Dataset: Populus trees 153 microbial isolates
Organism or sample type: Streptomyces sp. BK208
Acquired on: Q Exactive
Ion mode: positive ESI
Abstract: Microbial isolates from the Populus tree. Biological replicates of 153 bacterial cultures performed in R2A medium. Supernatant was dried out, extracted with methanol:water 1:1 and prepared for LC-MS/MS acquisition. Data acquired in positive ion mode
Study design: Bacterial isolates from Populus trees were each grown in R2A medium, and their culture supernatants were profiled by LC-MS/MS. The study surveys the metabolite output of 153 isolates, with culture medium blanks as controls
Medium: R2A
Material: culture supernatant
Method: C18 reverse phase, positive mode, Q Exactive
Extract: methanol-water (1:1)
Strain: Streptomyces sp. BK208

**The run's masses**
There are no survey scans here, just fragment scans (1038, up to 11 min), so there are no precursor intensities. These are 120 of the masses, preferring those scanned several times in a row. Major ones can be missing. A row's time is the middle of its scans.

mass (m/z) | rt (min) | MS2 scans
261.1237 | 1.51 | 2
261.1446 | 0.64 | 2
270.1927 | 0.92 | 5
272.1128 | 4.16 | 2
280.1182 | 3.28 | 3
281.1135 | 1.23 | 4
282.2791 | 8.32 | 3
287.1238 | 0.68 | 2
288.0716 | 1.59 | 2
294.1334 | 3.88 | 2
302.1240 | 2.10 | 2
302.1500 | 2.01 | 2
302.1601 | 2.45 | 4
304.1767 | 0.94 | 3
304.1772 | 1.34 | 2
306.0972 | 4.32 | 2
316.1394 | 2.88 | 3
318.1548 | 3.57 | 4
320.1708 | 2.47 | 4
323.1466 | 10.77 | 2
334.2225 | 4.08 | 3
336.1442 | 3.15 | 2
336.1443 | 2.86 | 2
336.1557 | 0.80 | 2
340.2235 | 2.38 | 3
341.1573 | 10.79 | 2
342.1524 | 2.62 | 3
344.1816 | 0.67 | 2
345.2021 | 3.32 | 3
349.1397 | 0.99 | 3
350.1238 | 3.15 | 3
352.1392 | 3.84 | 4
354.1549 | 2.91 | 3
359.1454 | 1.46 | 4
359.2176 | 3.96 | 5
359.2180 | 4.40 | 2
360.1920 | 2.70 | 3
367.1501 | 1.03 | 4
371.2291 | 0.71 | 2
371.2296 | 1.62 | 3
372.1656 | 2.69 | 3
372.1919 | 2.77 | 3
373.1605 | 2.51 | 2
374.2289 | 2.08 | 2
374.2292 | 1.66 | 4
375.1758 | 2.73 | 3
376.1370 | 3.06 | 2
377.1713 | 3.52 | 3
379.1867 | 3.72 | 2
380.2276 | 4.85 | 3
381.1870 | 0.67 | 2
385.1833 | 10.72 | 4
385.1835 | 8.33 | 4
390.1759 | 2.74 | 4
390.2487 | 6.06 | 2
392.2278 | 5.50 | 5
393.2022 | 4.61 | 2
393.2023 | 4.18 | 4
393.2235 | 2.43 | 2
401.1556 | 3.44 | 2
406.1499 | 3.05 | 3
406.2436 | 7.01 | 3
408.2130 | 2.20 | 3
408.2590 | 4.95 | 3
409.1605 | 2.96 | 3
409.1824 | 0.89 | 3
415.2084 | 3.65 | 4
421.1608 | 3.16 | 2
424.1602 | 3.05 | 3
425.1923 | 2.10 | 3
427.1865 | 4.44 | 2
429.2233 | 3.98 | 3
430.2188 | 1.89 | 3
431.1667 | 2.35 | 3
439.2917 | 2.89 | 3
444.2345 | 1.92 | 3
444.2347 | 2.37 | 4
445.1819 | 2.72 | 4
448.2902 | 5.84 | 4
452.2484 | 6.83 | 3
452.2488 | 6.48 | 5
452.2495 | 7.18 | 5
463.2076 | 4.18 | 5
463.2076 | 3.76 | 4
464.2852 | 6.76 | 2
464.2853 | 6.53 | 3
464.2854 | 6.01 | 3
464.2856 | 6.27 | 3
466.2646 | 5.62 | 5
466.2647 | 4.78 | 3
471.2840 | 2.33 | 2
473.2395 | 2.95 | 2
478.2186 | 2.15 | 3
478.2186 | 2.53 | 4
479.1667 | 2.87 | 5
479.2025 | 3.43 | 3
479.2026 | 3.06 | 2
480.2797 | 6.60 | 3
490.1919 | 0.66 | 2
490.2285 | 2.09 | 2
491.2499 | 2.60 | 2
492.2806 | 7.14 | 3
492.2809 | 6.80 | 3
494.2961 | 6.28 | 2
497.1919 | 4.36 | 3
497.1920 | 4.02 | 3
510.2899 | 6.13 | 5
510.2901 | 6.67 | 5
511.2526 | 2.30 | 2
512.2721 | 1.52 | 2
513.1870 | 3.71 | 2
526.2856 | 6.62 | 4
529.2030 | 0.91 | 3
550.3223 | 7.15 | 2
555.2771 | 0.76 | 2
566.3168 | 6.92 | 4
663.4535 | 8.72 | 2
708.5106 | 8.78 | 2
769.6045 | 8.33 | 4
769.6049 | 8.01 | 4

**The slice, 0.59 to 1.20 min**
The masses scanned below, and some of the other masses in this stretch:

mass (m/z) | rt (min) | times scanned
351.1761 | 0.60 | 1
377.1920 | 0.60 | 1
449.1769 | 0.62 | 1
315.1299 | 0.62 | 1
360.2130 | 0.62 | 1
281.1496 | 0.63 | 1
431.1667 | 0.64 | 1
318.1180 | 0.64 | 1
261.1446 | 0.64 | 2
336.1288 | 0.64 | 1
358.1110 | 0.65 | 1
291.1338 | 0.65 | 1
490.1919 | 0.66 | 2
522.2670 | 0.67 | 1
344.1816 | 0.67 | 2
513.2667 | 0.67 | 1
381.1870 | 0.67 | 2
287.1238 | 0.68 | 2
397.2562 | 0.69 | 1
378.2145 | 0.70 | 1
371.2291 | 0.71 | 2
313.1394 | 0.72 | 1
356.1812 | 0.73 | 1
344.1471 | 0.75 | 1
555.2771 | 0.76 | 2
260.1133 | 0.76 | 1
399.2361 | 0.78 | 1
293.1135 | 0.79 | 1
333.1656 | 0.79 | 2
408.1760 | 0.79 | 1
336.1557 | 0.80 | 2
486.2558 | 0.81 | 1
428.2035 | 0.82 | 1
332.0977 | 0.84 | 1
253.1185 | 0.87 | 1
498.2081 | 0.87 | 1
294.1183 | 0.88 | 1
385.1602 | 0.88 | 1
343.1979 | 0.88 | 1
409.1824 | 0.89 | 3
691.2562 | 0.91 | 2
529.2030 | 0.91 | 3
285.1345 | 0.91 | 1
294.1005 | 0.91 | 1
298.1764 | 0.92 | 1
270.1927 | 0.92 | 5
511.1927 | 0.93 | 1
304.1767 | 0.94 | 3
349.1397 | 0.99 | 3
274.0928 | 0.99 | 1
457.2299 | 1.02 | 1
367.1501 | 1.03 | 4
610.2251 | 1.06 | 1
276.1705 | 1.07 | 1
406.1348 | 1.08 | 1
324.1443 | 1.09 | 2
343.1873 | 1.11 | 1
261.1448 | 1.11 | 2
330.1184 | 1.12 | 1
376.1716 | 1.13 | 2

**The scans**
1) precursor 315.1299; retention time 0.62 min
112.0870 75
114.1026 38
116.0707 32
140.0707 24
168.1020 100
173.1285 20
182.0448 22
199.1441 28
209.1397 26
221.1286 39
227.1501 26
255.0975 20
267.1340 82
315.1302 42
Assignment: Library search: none. No formula scored well. Fragments with one fitting formula: 173.1285 C8H17N2O2+, 140.0707 C7H10NO2+, 116.0707 C5H10NO2+, 114.1026 C5H12N3+, 112.0870 C5H10N3+.

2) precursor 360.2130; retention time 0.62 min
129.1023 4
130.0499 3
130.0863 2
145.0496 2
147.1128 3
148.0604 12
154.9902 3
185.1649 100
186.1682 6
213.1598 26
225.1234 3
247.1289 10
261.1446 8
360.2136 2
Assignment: Ion C16H30N3O6+, likely [M+H]+ of C16H29N3O6; structure open. Estimated probability 0.99. Class: Polypeptides.
Annotated peaks:
  m/z 360.2136 precursor
  m/z 261.1446 C11H21N2O5+ loss of C5H9NO
  m/z 247.1289 C10H19N2O5+ loss of C6H11NO
  m/z 213.1598 C11H21N2O2+ loss of C5H9NO4
  m/z 185.1649 C10H21N2O+ loss of C6H9NO5
  m/z 148.0604 C5H10NO4+
  m/z 129.1023 C6H13N2O+
Candidates for C16H29N3O6 [M+H]+, with the chance of each:
  Leu-Val-Glu, CC(C)CC(N)C(=O)NC(C(=O)NC(CCC(=O)O)C(=O)O)C(C)C 0.07
  Ile-Val-Glu, CCC(C)C(N)C(=O)NC(C(=O)NC(CCC(=O)O)C(=O)O)C(C)C 0.05
  none of these 0.88

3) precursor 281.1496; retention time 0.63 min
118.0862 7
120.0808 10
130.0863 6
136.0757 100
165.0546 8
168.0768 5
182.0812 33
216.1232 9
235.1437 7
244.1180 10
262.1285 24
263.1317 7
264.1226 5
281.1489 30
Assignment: Tentatively Tyrosyl-Valine, CC(C)C(NC(=O)C(N)Cc1ccc(O)cc1)C(=O)O or a related isomer (C14H20N2O4, [M+H]+). Estimated probability 0.53.
Annotated peaks:
  m/z 281.1489 precursor
  m/z 264.1226 C14H18NO4+ loss of NH3
  m/z 235.1437 C13H19N2O2+ loss of CH2O2
  m/z 216.1232 C10H18NO4+ loss of C4H3N
  m/z 182.0812 C9H12NO3+ loss of C5H9NO
  m/z 165.0546 C9H9O3+ loss of C5H12N2O
  m/z 136.0757 C8H10NO+ loss of C6H11NO3
  m/z 130.0863 C6H12NO2+ loss of C8H9NO2
  m/z 120.0808 C8H10N+ loss of C6H11NO4
  m/z 118.0862 C5H12NO2+ loss of C9H9NO2

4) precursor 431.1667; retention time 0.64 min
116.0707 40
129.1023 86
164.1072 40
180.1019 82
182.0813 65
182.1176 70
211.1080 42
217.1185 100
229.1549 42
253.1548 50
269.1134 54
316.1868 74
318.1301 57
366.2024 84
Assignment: Ion C18H27N2O10+, likely [M+H]+ of C18H26N2O10; structure open. A better scan would help confirm this. Estimated probability 0.91.
Annotated peaks:
  m/z 318.1301 C14H22O8+•
  m/z 269.1134 C12H17N2O5+ loss of C6H10O5
  m/z 253.1548 C13H21N2O3+ loss of C5H6O7
  m/z 229.1549 C11H21N2O3+
  m/z 217.1185 C9H17N2O4+
  m/z 211.1080 C10H15N2O3+
  m/z 182.1176 C10H16NO2+
  m/z 182.0813 C9H12NO3+
  m/z 180.1019 C10H14NO2+
  m/z 164.1072 C10H14NO+
  m/z 129.1023 C6H13N2O+
  m/z 116.0707 C5H10NO2+

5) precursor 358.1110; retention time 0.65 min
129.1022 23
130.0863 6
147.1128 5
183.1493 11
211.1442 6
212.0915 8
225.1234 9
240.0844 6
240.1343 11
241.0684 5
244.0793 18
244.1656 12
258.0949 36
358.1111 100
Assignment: Best ion formula, uncertain: C13H21NNaO9+. Estimated probability 0.75.
Annotated peaks:
  m/z 358.1111 precursor
  m/z 258.0949 C9H17NNaO6+ loss of C4H4O3
  m/z 244.0793 C8H15NNaO6+ loss of C5H6O3
  m/z 241.0684 C9H14NaO6+ loss of C4H7NO3
  m/z 240.0844 C9H15NNaO5+ loss of C4H6O4
  m/z 212.0915 C10H14NO4+ loss of C3H7NaO5
  m/z 130.0863 C6H12NO2+

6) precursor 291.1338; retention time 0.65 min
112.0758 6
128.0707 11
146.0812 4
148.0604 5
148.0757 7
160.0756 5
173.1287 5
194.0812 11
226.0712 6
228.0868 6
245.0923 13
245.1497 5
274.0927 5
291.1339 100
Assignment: Ion C15H19N2O4+, likely [M+H]+ of C15H18N2O4; structure open. A better scan would help confirm this. Estimated probability 0.84.
Annotated peaks:
  m/z 291.1339 precursor
  m/z 245.0923 C13H13N2O3+ loss of C2H6O
  m/z 194.0812 C10H12NO3+ loss of C5H7NO
  m/z 160.0756 C10H10NO+ loss of C5H9NO3
  m/z 148.0757 C9H10NO+ loss of C6H9NO3
  m/z 148.0604 C5H10NO4+ loss of C10H9N
  m/z 146.0812 C6H12NO3+ loss of C9H7NO
  m/z 128.0707 C6H10NO2+ loss of C9H9NO2
  m/z 112.0758 C6H10NO+ loss of C9H9NO3
Candidates for C15H18N2O4 [M+H]+, with the chance of each:
  2-(butanoylamino)-3-(5-hydroxy-1H-indol-3-yl)propanoic acid, CCCC(=O)NC(Cc1c[nH]c2ccc(O)cc12)C(=O)O 0.23
  none of these 0.77

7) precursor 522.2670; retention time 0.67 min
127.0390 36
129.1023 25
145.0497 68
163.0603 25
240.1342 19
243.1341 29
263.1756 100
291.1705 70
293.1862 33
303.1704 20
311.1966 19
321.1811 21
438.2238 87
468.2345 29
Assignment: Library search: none. No formula scored well. Precursor loses 3 H2O to 468.2345. Fragments with one fitting formula: 163.0603 C6H11O5+, 145.0497 C6H9O4+, 129.1023 C6H13N2O+, 127.0390 C6H7O3+.

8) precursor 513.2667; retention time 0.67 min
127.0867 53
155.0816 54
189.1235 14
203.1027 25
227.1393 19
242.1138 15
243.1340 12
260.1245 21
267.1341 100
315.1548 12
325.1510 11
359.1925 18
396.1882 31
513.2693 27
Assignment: Tentatively CC(C)C(NC(=O)C1CCCN1C(=O)CN)C(=O)NCC(=O)N1CCCC1C(=O)NC(CO)C(=O)O or a related isomer (C22H36N6O8, [M+H]+). A better scan would help confirm this. Estimated probability 0.66.
Annotated peaks:
  m/z 513.2693 precursor
  m/z 396.1882 C17H26N5O6+ loss of C5H11NO2
  m/z 359.1925 C15H27N4O6+ loss of C7H10N2O2
  m/z 325.1510 C14H21N4O5+ loss of C8H16N2O3
  m/z 315.1548 C14H23N2O6+ loss of C8H14N4O2
  m/z 267.1341 C13H19N2O4+
  m/z 260.1245 C10H18N3O5+
  m/z 243.1340 C11H19N2O4+
  m/z 242.1138 C10H16N3O4+
  m/z 227.1393 C11H19N2O3+
  m/z 203.1027 C8H15N2O4+
  m/z 189.1235 C8H17N2O3+
  m/z 155.0816 C7H11N2O2+
  m/z 127.0867 C6H11N2O+

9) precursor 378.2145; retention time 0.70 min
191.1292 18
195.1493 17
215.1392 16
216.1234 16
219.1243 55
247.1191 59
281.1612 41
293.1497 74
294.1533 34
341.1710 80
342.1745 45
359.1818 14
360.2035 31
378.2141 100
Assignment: Best ion formula, uncertain: C18H28N5O4+. Estimated probability 0.89.
Annotated peaks:
  m/z 378.2141 precursor
  m/z 360.2035 C18H26N5O3+ loss of H2O
  m/z 293.1497 C15H21N2O4+ loss of C3H7N3
  m/z 281.1612 C13H21N4O3+ loss of C5H7NO
  m/z 247.1191 C12H15N4O2+ loss of C6H13NO2
  m/z 219.1243 C11H15N4O+ loss of C7H13NO3
  m/z 216.1234 C10H18NO4+ loss of C8H10N4
  m/z 215.1392 C10H19N2O3+ loss of C8H9N3O
  m/z 195.1493 C11H19N2O+ loss of C7H9N3O3
  m/z 191.1292 C10H15N4+ loss of C8H13NO4

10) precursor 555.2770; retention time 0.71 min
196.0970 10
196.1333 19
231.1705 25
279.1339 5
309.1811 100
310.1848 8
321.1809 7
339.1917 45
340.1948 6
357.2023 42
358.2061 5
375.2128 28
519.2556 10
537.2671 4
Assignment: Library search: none. No formula scored well. Precursor loses 2 H2O to 519.2556, C6H12O6 to 375.2128, C12H20O10 to 231.1705.

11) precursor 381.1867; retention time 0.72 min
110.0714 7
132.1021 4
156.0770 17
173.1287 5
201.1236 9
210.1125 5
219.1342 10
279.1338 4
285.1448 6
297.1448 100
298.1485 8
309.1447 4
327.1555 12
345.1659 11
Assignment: Ion C15H29N2O9+, likely [M+H]+ of C15H28N2O9; structure open. Estimated probability 0.86.
Annotated peaks:
  m/z 345.1659 C15H25N2O7+ loss of 2 H2O
  m/z 327.1555 C15H23N2O6+ loss of 3 H2O
  m/z 309.1447 C15H21N2O5+
  m/z 297.1448 C14H21N2O5+
  m/z 285.1448 C13H21N2O5+
  m/z 279.1338 C14H19N2O4+
  m/z 219.1342 C9H19N2O4+ loss of C6H10O5
  m/z 201.1236 C9H17N2O3+ loss of C6H12O6
  m/z 173.1287 C8H17N2O2+
  m/z 132.1021 C6H14NO2+

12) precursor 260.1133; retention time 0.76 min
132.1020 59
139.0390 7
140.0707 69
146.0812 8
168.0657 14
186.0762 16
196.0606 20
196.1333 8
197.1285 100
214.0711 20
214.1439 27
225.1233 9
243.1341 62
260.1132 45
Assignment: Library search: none. No formula scored well. Precursor loses C2H6O to 214.0711. Fragments with one fitting formula: 168.0657 C8H10NO3+, 146.0812 C6H12NO3+, 140.0707 C7H10NO2+, 139.0390 C7H7O3+, 132.1020 C6H14NO2+.

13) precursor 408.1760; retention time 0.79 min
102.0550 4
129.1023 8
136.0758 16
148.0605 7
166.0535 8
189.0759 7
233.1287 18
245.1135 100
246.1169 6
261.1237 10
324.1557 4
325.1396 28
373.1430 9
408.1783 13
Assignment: Tentatively Tyr-Pro-Glu, NC(Cc1ccc(O)cc1)C(=O)N1CCCC1C(=O)NC(CCC(=O)O)C(=O)O or a related isomer (C19H25N3O7, [M+H]+). Estimated probability 0.52.
Annotated peaks:
  m/z 408.1783 precursor
  m/z 325.1396 C15H21N2O6+ loss of C4H5NO
  m/z 324.1557 C15H22N3O5+ loss of C4H4O2
  m/z 261.1237 C14H17N2O3+ loss of C5H9NO4
  m/z 245.1135 C10H17N2O5+ loss of C9H9NO2
  m/z 233.1287 C13H17N2O2+ loss of C6H9NO5
  m/z 189.0759 C8H13O5+
  m/z 148.0605 C5H10NO4+
  m/z 136.0758 C8H10NO+
  m/z 129.1023 C6H13N2O+
  m/z 102.0550 C4H8NO2+
Candidates for C19H25N3O7 [M+H]+, with the chance of each:
  Tyr-Pro-Glu, NC(Cc1ccc(O)cc1)C(=O)N1CCCC1C(=O)NC(CCC(=O)O)C(=O)O 0.34
  none of these 0.66

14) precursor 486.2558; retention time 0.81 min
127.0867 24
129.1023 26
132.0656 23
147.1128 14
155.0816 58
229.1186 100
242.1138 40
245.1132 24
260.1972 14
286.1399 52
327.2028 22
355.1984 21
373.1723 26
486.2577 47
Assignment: Best ion formula, uncertain: C21H36N5O8+. Estimated probability 0.53.
Annotated peaks:
  m/z 486.2577 precursor
  m/z 373.1723 C15H25N4O7+ loss of C6H11NO
  m/z 355.1984 C16H27N4O5+ loss of C5H9NO3
  m/z 286.1399 C12H20N3O5+
  m/z 260.1972 C12H26N3O3+
  m/z 245.1132 C10H17N2O5+
  m/z 242.1138 C10H16N3O4+
  m/z 229.1186 C10H17N2O4+
  m/z 155.0816 C7H11N2O2+
  m/z 147.1128 C6H15N2O2+
  m/z 132.0656 C5H10NO3+
  m/z 129.1023 C6H13N2O+
  m/z 127.0867 C6H11N2O+

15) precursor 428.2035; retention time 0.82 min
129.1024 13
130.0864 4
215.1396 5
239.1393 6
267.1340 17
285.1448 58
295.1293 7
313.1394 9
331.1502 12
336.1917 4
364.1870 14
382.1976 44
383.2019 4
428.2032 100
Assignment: Ion C19H30N3O8+, likely [M+H]+ of C19H29N3O8; structure open. Estimated probability 0.83.
Annotated peaks:
  m/z 428.2032 precursor
  m/z 382.1976 C18H28N3O6+ loss of CH2O2
  m/z 364.1870 C18H26N3O5+ loss of CH2O2 + H2O
  m/z 336.1917 C17H26N3O4+ loss of C2H4O4
  m/z 331.1502 C14H23N2O7+ loss of C5H7NO
  m/z 313.1394 C14H21N2O6+ loss of C5H9NO2
  m/z 295.1293 C14H19N2O5+ loss of C5H11NO3
  m/z 285.1448 C13H21N2O5+ loss of C6H9NO3
  m/z 267.1340 C13H19N2O4+ loss of C6H11NO4
  m/z 239.1393 C12H19N2O3+ loss of C7H11NO5
  m/z 215.1396 C10H19N2O3+
  m/z 130.0864 C6H12NO2+
  m/z 129.1024 C6H13N2O+

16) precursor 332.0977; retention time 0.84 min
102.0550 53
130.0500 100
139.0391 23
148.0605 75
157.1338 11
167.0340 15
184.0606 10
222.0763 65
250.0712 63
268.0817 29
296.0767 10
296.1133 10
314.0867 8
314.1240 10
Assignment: Composition C13H18NO9+; not identified further. Estimated probability 1.00.
Annotated peaks:
  m/z 314.0867 C13H16NO8+ loss of H2O
  m/z 296.0767 C13H14NO7+ loss of 2 H2O
  m/z 268.0817 C12H14NO6+ loss of CH2O2 + H2O
  m/z 250.0712 C12H12NO5+
  m/z 222.0763 C11H12NO4+ loss of C2H6O5
  m/z 184.0606 C8H10NO4+ loss of C5H8O5
  m/z 167.0340 C8H7O4+ loss of C5H11NO5
  m/z 148.0605 C5H10NO4+ loss of C8H8O5
  m/z 139.0391 C7H7O3+ loss of C6H11NO6
  m/z 130.0500 C5H8NO3+
  m/z 102.0550 C4H8NO2+

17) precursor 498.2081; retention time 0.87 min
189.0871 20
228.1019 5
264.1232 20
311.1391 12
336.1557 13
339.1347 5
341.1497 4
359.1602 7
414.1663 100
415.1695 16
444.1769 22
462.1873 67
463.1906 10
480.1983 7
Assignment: Ion C22H32N3O10+, likely [M+H]+ of C22H31N3O10; structure open. Estimated probability 0.84.
Annotated peaks:
  m/z 480.1983 C22H30N3O9+ loss of H2O
  m/z 462.1873 C22H28N3O8+ loss of 2 H2O
  m/z 444.1769 C22H26N3O7+ loss of 3 H2O
  m/z 414.1663 C21H24N3O6+
  m/z 359.1602 C19H23N2O5+ loss of C3H9NO5
  m/z 341.1497 C19H21N2O4+
  m/z 339.1347 C19H19N2O4+
  m/z 336.1557 C16H22N3O5+ loss of C6H10O5
  m/z 264.1232 C14H18NO4+
  m/z 228.1019 C14H14NO2+
  m/z 189.0871 C7H13N2O4+

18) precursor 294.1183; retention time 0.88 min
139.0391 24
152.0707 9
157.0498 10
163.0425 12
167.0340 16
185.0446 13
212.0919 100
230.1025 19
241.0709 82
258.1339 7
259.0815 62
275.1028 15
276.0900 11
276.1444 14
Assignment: Composition C11H20NO8+; not identified further. Estimated probability 0.99.
Annotated peaks:
  m/z 259.0815 C11H15O7+ loss of H2O + NH3
  m/z 241.0709 C11H13O6+ loss of 2 H2O + NH3
  m/z 230.1025 C10H16NO5+ loss of CH2O2 + H2O
  m/z 212.0919 C10H14NO4+
  m/z 185.0446 C8H9O5+
  m/z 167.0340 C8H7O4+
  m/z 157.0498 C7H9O4+ loss of C4H11NO4
  m/z 152.0707 C8H10NO2+
  m/z 139.0391 C7H7O3+

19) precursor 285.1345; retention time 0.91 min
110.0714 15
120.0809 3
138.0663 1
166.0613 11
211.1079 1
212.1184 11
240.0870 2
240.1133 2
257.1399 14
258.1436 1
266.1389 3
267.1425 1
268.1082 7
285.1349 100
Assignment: Tentatively CYCLO(-HIS-PHE), O=C1NC(Cc2cnc[nH]2)C(=O)NC1Cc1ccccc1 or a related isomer (C15H16N4O2, [M+H]+). Estimated probability 0.64.
Annotated peaks:
  m/z 285.1349 precursor
  m/z 268.1082 C15H14N3O2+ loss of NH3
  m/z 257.1399 C14H17N4O+ loss of CO
  m/z 240.1133 C14H14N3O+ loss of CH3NO
  m/z 212.1184 C13H14N3+ loss of C2H3NO2
  m/z 166.0613 C7H8N3O2+ loss of C8H9N
  m/z 138.0663 C6H8N3O+ loss of C9H9NO
  m/z 120.0809 C8H10N+ loss of C7H7N3O2
  m/z 110.0714 C5H8N3+ loss of C10H9NO2

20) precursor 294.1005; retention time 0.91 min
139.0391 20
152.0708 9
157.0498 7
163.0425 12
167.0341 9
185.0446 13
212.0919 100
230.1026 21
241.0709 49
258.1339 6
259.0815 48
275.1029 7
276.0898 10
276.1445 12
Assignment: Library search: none. No formula scored well. Precursor loses H2O to 276.0898. Fragments with one fitting formula: 157.0498 C7H9O4+, 152.0708 C8H10NO2+.

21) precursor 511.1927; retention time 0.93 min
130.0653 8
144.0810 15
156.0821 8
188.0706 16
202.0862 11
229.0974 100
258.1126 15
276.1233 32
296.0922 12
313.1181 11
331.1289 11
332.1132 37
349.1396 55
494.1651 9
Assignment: Ion C23H31N2O11+, likely [M+H]+ of C23H30N2O11; structure open. Estimated probability 0.92.
Annotated peaks:
  m/z 494.1651 C23H28NO11+ loss of NH3
  m/z 349.1396 C17H21N2O6+ loss of C6H10O5
  m/z 332.1132 C17H18NO6+ loss of C6H13NO5
  m/z 331.1289 C17H19N2O5+ loss of C6H12O6
  m/z 313.1181 C17H17N2O4+ loss of C6H14O7
  m/z 276.1233 C15H18NO4+
  m/z 258.1126 C15H16NO3+
  m/z 229.0974 C13H13N2O2+
  m/z 202.0862 C12H12NO2+
  m/z 188.0706 C11H10NO2+
  m/z 144.0810 C10H10N+
  m/z 130.0653 C9H8N+

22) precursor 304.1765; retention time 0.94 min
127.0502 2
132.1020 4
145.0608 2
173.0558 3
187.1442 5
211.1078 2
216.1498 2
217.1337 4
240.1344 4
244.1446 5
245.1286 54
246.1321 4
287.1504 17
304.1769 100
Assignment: Tentatively N=C(N)NCCCC1NC(=O)C(Cc2ccccc2)NC1=O or a related isomer (C15H21N5O2, [M+H]+). Estimated probability 0.63.
Annotated peaks:
  m/z 304.1769 precursor
  m/z 287.1504 C15H19N4O2+ loss of NH3
  m/z 245.1286 C14H17N2O2+ loss of CH5N3
  m/z 244.1446 C14H18N3O+ loss of CH4N2O
  m/z 217.1337 C13H17N2O+ loss of C2H5N3O
  m/z 187.1442 C9H19N2O2+ loss of C6H3N3
  m/z 132.1020 C6H14NO2+ loss of C9H8N4

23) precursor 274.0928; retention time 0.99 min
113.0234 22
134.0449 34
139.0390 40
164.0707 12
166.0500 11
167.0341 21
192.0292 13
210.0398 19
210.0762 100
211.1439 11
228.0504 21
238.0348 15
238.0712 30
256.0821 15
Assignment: Ion C11H16NO7+, likely [M+H]+ of C11H15NO7; structure open. Estimated probability 0.96.
Annotated peaks:
  m/z 256.0821 C11H14NO6+ loss of H2O
  m/z 238.0712 C11H12NO5+ loss of 2 H2O
  m/z 228.0504 C9H10NO6+ loss of C2H6O
  m/z 210.0762 C10H12NO4+ loss of CH2O2 + H2O
  m/z 210.0398 C9H8NO5+
  m/z 192.0292 C9H6NO4+
  m/z 167.0341 C8H7O4+ loss of C3H9NO3
  m/z 166.0500 C8H8NO3+ loss of C3H8O4
  m/z 164.0707 C9H10NO2+ loss of C2H6O5
  m/z 139.0390 C7H7O3+ loss of C4H9NO4
  m/z 134.0449 C4H8NO4+ loss of C7H8O3
  m/z 113.0234 C5H5O3+ loss of C6H11NO4

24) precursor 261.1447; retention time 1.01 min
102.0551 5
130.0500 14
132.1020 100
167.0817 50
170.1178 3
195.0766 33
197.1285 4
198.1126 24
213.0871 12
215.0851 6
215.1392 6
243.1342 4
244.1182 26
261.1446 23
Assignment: Likely gamma-Glutamylleucine, CC(C)CC(NC(=O)CCC(N)C(=O)O)C(=O)O or a close isomer (C11H20N2O5, [M+H]+). Estimated probability 0.71.
Annotated peaks:
  m/z 261.1446 precursor
  m/z 244.1182 C11H18NO5+ loss of NH3
  m/z 243.1342 C11H19N2O4+ loss of H2O
  m/z 215.1392 C10H19N2O3+ loss of CH2O2
  m/z 213.0871 C9H13N2O4+
  m/z 198.1126 C10H16NO3+ loss of CH5NO2
  m/z 197.1285 C10H17N2O2+ loss of CH2O2 + H2O
  m/z 195.0766 C9H11N2O3+
  m/z 167.0817 C8H11N2O2+
  m/z 132.1020 C6H14NO2+ loss of C5H7NO3
  m/z 130.0500 C5H8NO3+ loss of C6H13NO2
  m/z 102.0551 C4H8NO2+ loss of C7H13NO3
Candidates for C11H20N2O5 [M+H]+, with the chance of each:
  gamma-Glutamylleucine, CC(C)CC(NC(=O)CCC(N)C(=O)O)C(=O)O 0.28
  gamma-Glu-Ile, CCC(C)C(NC(=O)CCC(N)C(=O)O)C(=O)O 0.09
  none of these 0.63

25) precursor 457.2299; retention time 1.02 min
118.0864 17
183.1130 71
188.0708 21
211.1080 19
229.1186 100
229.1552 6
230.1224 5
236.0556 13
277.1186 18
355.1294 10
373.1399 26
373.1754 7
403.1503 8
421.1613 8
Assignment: Best ion formula, uncertain: C20H33N4O8+. Estimated probability 0.51.
Annotated peaks:
  m/z 277.1186 C14H17N2O4+ loss of C6H16N2O4
  m/z 236.0556 C11H10NO5+
  m/z 229.1552 C11H21N2O3+
  m/z 229.1186 C10H17N2O4+
  m/z 211.1080 C10H15N2O3+
  m/z 188.0708 C11H10NO2+
  m/z 183.1130 C9H15N2O2+
  m/z 118.0864 C5H12NO2+

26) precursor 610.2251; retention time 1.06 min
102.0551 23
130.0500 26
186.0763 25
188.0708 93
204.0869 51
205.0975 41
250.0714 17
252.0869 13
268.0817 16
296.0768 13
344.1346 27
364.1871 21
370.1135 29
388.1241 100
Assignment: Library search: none. Ranked ion formulas (unconfirmed): C27H36N3O13+, score 0.31. Fragments with one fitting formula: 130.0500 C5H8NO3+, 102.0551 C4H8NO2+.

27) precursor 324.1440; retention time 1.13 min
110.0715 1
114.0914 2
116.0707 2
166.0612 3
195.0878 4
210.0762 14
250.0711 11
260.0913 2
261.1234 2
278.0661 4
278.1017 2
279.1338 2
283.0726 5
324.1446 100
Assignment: Best ion formula, uncertain: C16H22NO6+. This spectrum alone may not be enough to confirm it. Estimated probability 0.71.
Annotated peaks:
  m/z 324.1446 precursor
  m/z 278.1017 C14H16NO5+ loss of C2H6O
  m/z 260.0913 C14H14NO4+
  m/z 250.0711 C12H12NO5+ loss of C4H10O
  m/z 210.0762 C10H12NO4+ loss of C6H10O2
  m/z 116.0707 C5H10NO2+
  m/z 114.0914 C6H12NO+

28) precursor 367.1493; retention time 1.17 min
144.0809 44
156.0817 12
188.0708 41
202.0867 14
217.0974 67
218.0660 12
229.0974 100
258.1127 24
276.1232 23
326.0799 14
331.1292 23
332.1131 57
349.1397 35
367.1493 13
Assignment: Ion C17H23N2O7+, likely [M+H]+ of C17H22N2O7; structure open. Estimated probability 0.99.
Annotated peaks:
  m/z 367.1493 precursor
  m/z 349.1397 C17H21N2O6+ loss of H2O
  m/z 332.1131 C17H18NO6+ loss of H2O + NH3
  m/z 331.1292 C17H19N2O5+ loss of 2 H2O
  m/z 276.1232 C15H18NO4+ loss of C2H5NO3
  m/z 258.1127 C15H16NO3+ loss of C2H7NO4
  m/z 229.0974 C13H13N2O2+ loss of C4H10O5
  m/z 218.0660 C8H12NO6+ loss of C9H11NO
  m/z 217.0974 C12H13N2O2+ loss of C5H10O5
  m/z 202.0867 C12H12NO2+ loss of C5H11NO5
  m/z 188.0708 C11H10NO2+ loss of C6H13NO5
  m/z 156.0817 C11H10N+
  m/z 144.0809 C10H10N+

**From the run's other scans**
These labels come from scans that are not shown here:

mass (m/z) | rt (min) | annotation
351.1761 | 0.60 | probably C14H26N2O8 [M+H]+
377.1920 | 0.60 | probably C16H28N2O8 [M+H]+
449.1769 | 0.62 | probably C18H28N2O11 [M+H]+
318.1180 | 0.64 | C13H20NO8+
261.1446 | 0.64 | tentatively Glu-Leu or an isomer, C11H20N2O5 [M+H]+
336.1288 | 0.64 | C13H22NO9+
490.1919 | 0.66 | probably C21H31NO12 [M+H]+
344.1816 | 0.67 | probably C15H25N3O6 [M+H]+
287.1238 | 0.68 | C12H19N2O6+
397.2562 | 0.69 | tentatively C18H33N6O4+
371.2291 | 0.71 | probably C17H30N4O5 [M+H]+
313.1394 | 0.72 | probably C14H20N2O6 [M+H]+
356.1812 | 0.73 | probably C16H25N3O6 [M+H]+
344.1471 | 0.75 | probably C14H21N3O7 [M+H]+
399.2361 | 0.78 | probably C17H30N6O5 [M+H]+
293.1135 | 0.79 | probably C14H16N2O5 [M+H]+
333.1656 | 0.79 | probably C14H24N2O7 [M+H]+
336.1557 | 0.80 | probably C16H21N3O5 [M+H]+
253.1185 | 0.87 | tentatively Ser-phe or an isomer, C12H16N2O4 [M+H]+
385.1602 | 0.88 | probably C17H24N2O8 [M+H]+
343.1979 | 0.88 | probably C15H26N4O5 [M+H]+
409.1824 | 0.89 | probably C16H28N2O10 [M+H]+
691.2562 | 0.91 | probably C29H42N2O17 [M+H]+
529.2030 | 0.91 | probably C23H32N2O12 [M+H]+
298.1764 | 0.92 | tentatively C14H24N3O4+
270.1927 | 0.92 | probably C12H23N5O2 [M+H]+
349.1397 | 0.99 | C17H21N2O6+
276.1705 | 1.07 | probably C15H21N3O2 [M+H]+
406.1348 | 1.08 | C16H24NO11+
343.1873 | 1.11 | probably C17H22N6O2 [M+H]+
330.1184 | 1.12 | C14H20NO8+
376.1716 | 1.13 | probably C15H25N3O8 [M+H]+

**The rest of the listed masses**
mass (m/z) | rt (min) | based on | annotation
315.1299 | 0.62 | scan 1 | unknown
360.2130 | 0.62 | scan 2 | probably C16H29N3O6 [M+H]+
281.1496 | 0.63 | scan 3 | tentatively Tyrosyl-Valine or an isomer, C14H20N2O4 [M+H]+
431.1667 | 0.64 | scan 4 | probably C18H26N2O10 [M+H]+
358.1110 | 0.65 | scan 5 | tentatively C13H21NNaO9+
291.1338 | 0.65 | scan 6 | probably C15H18N2O4 [M+H]+
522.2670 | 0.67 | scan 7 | unknown
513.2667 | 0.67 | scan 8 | tentatively CC(C)C(NC(=O)C1CCCN1C(=O)CN)C(=O)NCC(=O)N1CCCC1C(=O)NC(CO)C(=O)O or an isomer, C22H36N6O8 [M+H]+
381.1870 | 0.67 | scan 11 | probably C15H28N2O9 [M+H]+
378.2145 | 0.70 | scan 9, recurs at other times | tentatively C18H28N5O4+ (perhaps background, or a peak's tail)
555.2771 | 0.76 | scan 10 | unknown
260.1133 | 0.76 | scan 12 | unknown
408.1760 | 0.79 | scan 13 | tentatively Tyr-Pro-Glu or an isomer, C19H25N3O7 [M+H]+
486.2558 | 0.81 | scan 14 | tentatively C21H36N5O8+
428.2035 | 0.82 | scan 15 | probably C19H29N3O8 [M+H]+
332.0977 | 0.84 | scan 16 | C13H18NO9+
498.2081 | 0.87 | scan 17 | probably C22H31N3O10 [M+H]+
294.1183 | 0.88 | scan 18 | C11H20NO8+
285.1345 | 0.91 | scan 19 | tentatively CYCLO(-HIS-PHE) or an isomer, C15H16N4O2 [M+H]+
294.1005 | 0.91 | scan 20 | unknown
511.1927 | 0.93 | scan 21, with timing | probably [M+H-H2O]+ of the molecule that gives 529.2030 (C23H32N2O12)
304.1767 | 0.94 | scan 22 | tentatively N=C(N)NCCCC1NC(=O)C(Cc2ccccc2)NC1=O or an isomer, C15H21N5O2 [M+H]+
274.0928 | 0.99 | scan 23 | probably C11H15NO7 [M+H]+
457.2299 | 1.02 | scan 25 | tentatively C20H33N4O8+
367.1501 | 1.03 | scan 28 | probably C17H22N2O7 [M+H]+
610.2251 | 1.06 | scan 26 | unknown
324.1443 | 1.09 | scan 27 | tentatively C16H22NO6+
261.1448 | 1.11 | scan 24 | likely gamma-Glutamylleucine or an isomer, C11H20N2O5 [M+H]+

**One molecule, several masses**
- At 0.91 min, 2 masses probably come from one molecule, C23H32N2O12: 529.2030 [M+H]+ and 511.1927 [M+H-H2O]+.